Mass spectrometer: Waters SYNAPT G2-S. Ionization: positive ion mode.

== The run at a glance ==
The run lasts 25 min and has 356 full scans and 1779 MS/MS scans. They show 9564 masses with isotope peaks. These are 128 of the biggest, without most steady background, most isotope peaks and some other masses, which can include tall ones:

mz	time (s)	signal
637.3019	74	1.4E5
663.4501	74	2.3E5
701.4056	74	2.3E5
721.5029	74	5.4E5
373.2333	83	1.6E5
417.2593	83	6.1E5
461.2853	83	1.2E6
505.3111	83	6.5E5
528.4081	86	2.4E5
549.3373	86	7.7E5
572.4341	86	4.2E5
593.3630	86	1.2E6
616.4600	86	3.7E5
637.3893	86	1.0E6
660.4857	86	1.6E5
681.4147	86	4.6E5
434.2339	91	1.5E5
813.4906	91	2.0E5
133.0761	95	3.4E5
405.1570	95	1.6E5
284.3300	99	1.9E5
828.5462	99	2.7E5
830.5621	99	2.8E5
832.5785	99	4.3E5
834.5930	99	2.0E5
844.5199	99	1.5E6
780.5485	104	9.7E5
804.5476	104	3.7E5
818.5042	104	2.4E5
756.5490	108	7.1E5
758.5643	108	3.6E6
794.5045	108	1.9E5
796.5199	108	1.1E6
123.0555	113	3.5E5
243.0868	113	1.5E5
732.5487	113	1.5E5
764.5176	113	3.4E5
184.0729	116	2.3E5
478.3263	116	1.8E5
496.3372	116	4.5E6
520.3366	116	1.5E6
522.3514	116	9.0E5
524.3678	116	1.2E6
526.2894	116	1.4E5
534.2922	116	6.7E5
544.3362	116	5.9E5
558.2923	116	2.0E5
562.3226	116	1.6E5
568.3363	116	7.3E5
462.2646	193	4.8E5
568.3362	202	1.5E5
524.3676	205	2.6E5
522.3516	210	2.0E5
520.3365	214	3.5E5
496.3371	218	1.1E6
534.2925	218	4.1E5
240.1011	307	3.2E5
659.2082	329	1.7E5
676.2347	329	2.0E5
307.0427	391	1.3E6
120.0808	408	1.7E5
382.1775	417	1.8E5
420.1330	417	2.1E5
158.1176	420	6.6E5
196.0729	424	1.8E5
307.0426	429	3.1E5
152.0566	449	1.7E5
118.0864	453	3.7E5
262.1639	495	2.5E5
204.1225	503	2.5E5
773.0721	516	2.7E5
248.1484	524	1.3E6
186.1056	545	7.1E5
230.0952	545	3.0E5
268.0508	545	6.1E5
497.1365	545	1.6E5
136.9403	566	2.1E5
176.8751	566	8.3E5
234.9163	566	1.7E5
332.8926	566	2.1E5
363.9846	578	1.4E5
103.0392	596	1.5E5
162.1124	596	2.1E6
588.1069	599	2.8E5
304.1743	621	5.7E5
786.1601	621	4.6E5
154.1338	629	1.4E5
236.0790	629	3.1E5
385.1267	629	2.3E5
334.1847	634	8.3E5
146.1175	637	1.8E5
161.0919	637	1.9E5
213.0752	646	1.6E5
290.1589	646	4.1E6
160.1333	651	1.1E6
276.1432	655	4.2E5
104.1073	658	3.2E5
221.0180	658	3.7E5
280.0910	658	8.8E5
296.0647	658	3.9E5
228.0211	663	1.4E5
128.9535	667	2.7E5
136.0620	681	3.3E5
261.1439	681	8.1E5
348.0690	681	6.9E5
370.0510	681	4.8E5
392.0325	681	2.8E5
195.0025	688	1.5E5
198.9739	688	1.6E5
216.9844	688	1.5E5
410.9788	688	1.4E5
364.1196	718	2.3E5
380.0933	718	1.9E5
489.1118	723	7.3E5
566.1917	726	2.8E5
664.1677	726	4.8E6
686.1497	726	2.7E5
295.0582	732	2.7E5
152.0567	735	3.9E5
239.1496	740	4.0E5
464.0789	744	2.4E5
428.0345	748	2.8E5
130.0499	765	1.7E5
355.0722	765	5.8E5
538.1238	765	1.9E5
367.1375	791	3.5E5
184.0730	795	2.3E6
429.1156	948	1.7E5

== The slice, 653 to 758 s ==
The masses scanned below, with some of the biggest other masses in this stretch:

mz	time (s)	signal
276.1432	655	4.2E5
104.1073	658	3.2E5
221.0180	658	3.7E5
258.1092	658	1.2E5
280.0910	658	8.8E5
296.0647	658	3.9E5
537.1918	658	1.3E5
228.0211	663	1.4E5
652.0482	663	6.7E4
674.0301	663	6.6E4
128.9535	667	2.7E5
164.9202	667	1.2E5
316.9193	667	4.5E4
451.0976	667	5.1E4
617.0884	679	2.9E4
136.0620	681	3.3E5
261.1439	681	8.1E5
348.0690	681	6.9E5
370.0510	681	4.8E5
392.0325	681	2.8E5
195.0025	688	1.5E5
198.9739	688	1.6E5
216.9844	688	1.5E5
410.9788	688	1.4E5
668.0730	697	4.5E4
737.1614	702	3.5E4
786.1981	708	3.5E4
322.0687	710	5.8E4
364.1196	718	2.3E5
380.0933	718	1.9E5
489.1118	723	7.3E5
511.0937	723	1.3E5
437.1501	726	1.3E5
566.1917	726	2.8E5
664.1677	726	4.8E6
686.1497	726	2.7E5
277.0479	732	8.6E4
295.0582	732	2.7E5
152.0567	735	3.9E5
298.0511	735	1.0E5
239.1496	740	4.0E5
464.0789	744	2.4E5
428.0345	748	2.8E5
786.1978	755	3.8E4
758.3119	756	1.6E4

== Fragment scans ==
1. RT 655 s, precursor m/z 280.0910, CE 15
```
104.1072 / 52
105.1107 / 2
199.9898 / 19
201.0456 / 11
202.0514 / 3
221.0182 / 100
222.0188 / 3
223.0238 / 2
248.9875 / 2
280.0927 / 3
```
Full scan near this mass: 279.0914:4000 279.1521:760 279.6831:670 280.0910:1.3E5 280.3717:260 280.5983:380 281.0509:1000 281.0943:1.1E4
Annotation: [M+Na]+ of C8H20NO6P; best candidate, uncertain: Glycero-3-phosphocholine, C[N+](C)(C)CCOP(=O)([O-])OCC(O)CO. A better scan would help confirm this.
Peak formulas, by exact mass: m/z 104.1072 C5H14NO+ (loss of C3H6NaO5P); m/z 221.0182 C5H11NaO6P+ (loss of C3H9N); m/z 280.0927 C8H20NNaO6P+ precursor
Structure candidates for C8H20NO6P [M+Na]+, most likely first: Glycero-3-phosphocholine, C[N+](C)(C)CCOP(=O)([O-])OCC(O)CO, p=57%; beta-glycerylphosphocholine, C[N+](C)(C)CCOP(=O)([O-])OC(CO)CO, p=16%; none of these, p=27%

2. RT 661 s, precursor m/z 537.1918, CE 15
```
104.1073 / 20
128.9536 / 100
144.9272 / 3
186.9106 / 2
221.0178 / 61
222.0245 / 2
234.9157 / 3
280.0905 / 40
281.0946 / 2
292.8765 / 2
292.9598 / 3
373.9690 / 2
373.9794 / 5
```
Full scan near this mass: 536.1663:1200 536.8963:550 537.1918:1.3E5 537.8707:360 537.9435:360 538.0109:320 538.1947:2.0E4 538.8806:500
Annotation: Elutes with scan 1, and the two masses fit one molecule, C8H20NO6P, as [M+Na]+ there and [2M+Na]+ here. Tentatively Glycero-3-phosphocholine, C[N+](C)(C)CCOP(=O)([O-])OCC(O)CO or a related isomer (C8H20NO6P, [2M+Na]+). Another ion of the same compound would help confirm this.
Peak formulas, by exact mass: m/z 104.1073 C5H14NO+

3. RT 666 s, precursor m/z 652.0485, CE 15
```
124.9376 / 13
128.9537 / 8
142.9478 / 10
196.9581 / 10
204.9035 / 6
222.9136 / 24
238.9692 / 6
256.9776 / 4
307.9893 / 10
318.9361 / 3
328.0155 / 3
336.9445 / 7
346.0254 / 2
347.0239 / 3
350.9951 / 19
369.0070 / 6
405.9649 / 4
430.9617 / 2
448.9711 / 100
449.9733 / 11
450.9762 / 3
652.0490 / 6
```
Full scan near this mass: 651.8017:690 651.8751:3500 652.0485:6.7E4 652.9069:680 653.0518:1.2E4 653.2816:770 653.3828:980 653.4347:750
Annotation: Likely inorganic or metal-containing ion.

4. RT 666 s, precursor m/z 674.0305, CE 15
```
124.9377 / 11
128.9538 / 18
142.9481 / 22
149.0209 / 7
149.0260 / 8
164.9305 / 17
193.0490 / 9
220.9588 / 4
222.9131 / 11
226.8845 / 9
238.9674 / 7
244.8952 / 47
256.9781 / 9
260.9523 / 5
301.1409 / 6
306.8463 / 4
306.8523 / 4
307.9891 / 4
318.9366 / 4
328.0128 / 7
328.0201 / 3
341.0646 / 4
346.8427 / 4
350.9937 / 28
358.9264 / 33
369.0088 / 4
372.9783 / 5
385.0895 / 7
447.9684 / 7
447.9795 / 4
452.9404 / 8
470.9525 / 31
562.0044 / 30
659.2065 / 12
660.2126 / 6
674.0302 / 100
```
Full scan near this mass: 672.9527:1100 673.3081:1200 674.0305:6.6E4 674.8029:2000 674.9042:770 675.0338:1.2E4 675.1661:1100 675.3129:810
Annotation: Likely inorganic or metal-containing ion.

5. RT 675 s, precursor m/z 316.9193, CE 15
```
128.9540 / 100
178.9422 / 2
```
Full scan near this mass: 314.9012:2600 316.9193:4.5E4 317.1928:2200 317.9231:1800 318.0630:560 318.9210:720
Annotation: Likely inorganic or metal-containing ion. A better scan would help confirm this.

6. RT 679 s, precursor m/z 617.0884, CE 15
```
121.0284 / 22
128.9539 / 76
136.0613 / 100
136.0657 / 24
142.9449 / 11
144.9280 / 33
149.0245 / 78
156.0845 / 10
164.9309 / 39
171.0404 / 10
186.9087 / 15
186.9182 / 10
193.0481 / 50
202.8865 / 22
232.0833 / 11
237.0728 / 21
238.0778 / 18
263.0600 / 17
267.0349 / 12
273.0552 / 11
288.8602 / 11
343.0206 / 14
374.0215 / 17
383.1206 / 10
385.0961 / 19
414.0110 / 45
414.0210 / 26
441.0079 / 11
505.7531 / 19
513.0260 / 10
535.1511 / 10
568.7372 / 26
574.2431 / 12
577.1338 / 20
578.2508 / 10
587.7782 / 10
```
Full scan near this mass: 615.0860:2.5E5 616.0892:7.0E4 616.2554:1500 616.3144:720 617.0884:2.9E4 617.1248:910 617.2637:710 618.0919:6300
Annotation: Losses from the precursor: C8H13NO5 to 414.0110. Fragments with one fitting formula: 171.0404 C6H7N2O4+.

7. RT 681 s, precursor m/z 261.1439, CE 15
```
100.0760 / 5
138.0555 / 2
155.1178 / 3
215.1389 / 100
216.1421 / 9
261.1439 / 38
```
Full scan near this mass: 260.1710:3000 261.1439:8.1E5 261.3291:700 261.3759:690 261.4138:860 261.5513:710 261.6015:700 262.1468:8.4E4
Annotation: Likely formula C11H20N2O5 ([M+H]+, ion C11H21N2O5+). Class: Carboxylic acids and derivatives.
Peak formulas, by exact mass: m/z 100.0760 C5H10NO+ (loss of C6H11NO4); m/z 215.1389 C10H19N2O3+ (loss of CH2O2); m/z 261.1439 C11H21N2O5+ precursor

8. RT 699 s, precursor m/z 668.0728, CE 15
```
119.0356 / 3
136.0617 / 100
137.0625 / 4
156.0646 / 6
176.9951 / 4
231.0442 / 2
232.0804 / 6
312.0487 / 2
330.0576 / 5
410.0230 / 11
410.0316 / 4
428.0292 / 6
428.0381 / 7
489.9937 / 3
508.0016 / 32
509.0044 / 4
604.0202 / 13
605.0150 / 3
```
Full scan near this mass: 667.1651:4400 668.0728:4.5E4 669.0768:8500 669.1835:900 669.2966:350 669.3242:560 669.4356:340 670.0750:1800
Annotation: Ion formula probably C17H29N5O17P3+.
Peak formulas, by exact mass: m/z 136.0617 C5H6N5+
Structure candidates for C17H28N5O17P3 [M+H]+, most likely first: Nc1ncnc2c1ncn2C1OC(COP(=O)(O)OP(=O)(O)CP(=O)(O)OC2C(O)C(O)C(O)C(O)C2O)C(O)C1O, p=21%; Nc1ncnc2c1ncn2C1OC(CO)C(CC2OC(CO)C(OP(=O)(O)O)C(OP(=O)(O)O)C2O)C1OP(=O)(O)O, p=13%; none of these, p=66%

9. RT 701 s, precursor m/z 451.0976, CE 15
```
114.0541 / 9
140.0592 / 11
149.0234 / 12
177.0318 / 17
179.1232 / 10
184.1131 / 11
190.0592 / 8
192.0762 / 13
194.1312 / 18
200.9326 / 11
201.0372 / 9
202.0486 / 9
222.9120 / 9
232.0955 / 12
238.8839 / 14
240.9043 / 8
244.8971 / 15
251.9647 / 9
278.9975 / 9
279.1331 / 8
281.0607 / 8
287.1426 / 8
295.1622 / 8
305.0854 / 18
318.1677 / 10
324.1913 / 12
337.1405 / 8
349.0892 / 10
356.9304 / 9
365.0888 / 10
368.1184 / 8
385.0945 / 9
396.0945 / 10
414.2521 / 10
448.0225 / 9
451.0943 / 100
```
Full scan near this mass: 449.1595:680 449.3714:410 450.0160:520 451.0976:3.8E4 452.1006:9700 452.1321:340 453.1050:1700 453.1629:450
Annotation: The ion is C22H20NaO9+. Another ion of the same compound would help confirm this.

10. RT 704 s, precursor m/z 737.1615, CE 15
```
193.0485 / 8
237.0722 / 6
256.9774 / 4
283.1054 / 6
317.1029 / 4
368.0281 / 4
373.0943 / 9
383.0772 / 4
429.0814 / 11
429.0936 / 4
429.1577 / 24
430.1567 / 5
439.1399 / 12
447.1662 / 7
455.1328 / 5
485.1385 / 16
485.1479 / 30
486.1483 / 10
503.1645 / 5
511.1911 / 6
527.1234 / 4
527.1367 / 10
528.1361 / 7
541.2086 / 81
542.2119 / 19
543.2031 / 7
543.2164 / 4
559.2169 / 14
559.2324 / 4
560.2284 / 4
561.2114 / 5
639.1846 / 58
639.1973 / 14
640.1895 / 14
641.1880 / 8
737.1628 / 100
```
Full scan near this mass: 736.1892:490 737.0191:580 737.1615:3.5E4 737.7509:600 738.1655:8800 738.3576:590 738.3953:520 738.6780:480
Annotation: Ion formula probably C22H44N4NaO14P2S2+. Another ion of the same compound would help confirm this.
Peak formulas, by exact mass: m/z 559.2324 C20H44N2NaO10S2+ (loss of C2N2O4P2); m/z 737.1628 C22H44N4NaO14P2S2+ precursor

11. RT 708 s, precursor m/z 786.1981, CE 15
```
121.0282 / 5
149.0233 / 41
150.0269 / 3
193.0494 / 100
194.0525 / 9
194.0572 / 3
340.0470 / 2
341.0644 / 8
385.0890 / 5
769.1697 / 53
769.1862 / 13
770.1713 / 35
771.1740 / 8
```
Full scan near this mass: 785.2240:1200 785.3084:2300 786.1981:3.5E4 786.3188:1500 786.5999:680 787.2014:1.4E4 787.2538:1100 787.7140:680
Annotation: Ion formula probably C40H36NO16+.
Peak formulas, by exact mass: m/z 121.0282 C7H5O2+; m/z 341.0644 C18H13O7+; m/z 770.1713 C39H32NO16+ (loss of CH4)

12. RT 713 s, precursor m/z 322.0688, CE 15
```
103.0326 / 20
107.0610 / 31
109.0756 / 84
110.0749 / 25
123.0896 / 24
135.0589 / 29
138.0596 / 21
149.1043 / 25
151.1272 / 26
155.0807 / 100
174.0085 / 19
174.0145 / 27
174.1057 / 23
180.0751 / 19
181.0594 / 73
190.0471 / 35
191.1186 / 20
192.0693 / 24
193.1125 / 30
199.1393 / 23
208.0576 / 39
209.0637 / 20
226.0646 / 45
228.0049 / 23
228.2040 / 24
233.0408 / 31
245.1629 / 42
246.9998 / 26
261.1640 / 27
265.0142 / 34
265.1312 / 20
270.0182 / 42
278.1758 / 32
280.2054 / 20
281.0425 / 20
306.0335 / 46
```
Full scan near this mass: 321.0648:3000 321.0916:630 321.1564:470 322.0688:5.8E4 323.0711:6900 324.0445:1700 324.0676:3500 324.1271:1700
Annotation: Fragments with one fitting formula: 109.0756 C6H9N2+.

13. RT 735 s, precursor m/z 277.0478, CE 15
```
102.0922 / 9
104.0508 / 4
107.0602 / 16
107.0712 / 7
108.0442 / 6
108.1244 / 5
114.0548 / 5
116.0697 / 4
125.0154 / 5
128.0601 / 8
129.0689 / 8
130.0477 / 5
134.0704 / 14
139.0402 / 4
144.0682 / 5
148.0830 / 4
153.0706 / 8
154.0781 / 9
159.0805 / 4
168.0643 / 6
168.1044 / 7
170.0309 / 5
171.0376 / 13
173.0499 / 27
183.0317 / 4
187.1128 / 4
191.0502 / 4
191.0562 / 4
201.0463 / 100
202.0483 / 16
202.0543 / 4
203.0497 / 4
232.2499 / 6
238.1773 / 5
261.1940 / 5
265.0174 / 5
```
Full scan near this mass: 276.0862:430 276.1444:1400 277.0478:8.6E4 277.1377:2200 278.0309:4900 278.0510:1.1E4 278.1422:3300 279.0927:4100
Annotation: Fragments with one fitting formula: 108.0442 C6H6NO+, 107.0602 C6H7N2+.

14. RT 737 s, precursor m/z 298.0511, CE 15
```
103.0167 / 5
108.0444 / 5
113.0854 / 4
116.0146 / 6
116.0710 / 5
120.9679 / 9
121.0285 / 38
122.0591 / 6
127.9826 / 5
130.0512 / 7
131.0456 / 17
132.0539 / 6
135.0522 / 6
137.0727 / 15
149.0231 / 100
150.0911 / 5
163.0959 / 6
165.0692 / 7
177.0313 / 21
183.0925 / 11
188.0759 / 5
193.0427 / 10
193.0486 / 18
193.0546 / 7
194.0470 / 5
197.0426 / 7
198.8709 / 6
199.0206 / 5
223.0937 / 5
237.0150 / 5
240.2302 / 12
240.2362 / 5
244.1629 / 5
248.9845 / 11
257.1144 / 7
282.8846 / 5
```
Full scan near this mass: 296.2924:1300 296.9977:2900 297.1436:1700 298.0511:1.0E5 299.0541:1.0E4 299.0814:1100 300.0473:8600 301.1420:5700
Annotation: Fragments with one fitting formula: 116.0710 C5H10NO2+, 108.0444 C6H6NO+.

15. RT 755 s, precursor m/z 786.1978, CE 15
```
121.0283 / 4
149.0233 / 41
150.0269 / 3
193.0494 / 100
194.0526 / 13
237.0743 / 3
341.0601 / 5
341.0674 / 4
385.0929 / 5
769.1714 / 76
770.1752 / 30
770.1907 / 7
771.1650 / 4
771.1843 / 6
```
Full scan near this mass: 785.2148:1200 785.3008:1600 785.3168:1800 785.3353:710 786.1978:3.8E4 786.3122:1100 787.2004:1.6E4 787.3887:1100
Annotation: [M+NH4]+ of C40H32O16; best candidate, uncertain: O=C1OCCOC(=O)c2ccc(cc2)C(=O)OCCOC(=O)c2ccc(cc2)C(=O)OCCOC(=O)c2ccc(cc2)C(=O)OCCOC(=O)c2ccc1cc2.
Peak formulas, by exact mass: m/z 385.0929 C20H17O8+
Structure candidates for C40H32O16 [M+NH4]+, most likely first: O=C1OCCOC(=O)c2ccc(cc2)C(=O)OCCOC(=O)c2ccc(cc2)C(=O)OCCOC(=O)c2ccc(cc2)C(=O)OCCOC(=O)c2ccc1cc2, p=53%; none of these, p=47%

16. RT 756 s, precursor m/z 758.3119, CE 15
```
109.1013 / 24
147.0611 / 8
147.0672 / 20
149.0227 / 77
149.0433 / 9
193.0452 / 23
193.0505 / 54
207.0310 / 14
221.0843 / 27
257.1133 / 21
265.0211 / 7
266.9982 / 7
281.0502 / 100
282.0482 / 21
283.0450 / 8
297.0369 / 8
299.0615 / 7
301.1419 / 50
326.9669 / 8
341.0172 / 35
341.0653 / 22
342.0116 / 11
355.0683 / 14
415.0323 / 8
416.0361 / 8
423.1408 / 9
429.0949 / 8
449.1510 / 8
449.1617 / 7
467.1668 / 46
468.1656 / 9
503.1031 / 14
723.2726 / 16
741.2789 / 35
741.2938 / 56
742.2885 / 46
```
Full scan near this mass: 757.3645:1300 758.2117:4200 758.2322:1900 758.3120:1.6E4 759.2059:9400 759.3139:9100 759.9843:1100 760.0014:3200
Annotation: Fragments with one fitting formula: 109.1013 C8H13+. The spectrum may be mixed.

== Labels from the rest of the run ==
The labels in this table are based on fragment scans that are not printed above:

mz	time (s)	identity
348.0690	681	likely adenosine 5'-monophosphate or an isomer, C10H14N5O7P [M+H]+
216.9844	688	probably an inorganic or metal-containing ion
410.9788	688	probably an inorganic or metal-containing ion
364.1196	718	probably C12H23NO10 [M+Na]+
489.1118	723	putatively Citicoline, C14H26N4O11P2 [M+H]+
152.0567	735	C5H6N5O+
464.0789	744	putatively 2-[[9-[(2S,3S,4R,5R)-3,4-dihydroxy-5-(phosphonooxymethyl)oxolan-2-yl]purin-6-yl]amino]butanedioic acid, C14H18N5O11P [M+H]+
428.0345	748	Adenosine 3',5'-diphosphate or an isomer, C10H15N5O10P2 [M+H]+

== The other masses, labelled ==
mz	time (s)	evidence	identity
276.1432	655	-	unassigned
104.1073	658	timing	probably an in-source fragment of the molecule that gives 280.0910 (tentatively Glycero-3-phosphocholine)
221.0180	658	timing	probably an in-source fragment of the molecule that gives 280.0910 (tentatively Glycero-3-phosphocholine)
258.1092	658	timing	probably [M+H]+ of the molecule that gives 280.0910 (tentatively Glycero-3-phosphocholine)
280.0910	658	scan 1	tentatively Glycero-3-phosphocholine, C8H20NO6P [M+Na]+
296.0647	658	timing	probably [M+K]+ of the molecule that gives 280.0910 (tentatively Glycero-3-phosphocholine)
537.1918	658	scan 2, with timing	probably [2M+Na]+ of the molecule that gives 280.0910 (tentatively Glycero-3-phosphocholine)
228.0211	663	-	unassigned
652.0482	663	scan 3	probably an inorganic or metal-containing ion
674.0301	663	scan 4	probably an inorganic or metal-containing ion
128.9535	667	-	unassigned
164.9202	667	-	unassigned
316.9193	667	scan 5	probably an inorganic or metal-containing ion
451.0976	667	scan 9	probably C22H20NaO9+
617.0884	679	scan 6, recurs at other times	unassigned (perhaps background, or a peak's tail)
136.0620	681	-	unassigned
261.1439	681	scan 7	probably C11H20N2O5 [M+H]+
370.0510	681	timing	probably [M+Na]+ of the molecule that gives 348.0690 (likely adenosine 5'-monophosphate or an isomer)
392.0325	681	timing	probably [M+2Na-H]+ of the molecule that gives 348.0690 (likely adenosine 5'-monophosphate or an isomer)
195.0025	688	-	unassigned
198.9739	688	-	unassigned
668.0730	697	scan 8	tentatively C17H29N5O17P3+
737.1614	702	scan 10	tentatively C22H44N4NaO14P2S2+
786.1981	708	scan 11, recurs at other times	tentatively C40H36NO16+ (perhaps background, or a peak's tail)
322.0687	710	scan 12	unassigned
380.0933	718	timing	probably [M+K]+ of the molecule that gives 364.1196 (C12H23NO10)
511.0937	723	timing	probably [M+Na]+ of the molecule that gives 489.1118 (putatively Citicoline)
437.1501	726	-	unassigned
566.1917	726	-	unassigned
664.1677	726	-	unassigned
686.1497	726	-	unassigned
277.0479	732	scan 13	unassigned
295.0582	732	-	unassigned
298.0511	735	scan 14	unassigned
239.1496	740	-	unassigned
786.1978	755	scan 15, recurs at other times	tentatively O=C1OCCOC(=O)c2ccc(cc2)C(=O)OCCOC(=O)c2ccc(cc2)C(=O)OCCOC(=O)c2ccc(cc2)C(=O)OCCOC(=O)c2ccc1cc2, C40H32O16 [M+NH4]+, usually a lab contaminant (perhaps background, or a peak's tail)
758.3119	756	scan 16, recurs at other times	unassigned (perhaps background, or a peak's tail)

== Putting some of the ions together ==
- At 658 s, 6 masses probably come from one molecule, tentatively Glycero-3-phosphocholine (C8H20NO6P): 280.0910 [M+Na]+, 258.1092 [M+H]+, 296.0647 [M+K]+, 537.1918 [2M+Na]+, 104.1073 fragment and 221.0180 fragment.
- At 681 s, 3 masses probably come from one molecule, likely adenosine 5'-monophosphate or an isomer (C10H14N5O7P): 348.0690 [M+H]+, 370.0510 [M+Na]+ and 392.0325 [M+2Na-H]+.
- At 718 s, 2 masses probably come from one molecule, C12H23NO10: 364.1196 [M+Na]+ and 380.0933 [M+K]+.
- At 723 s, 2 masses probably come from one molecule, putatively Citicoline (C14H26N4O11P2): 489.1118 [M+H]+ and 511.0937 [M+Na]+.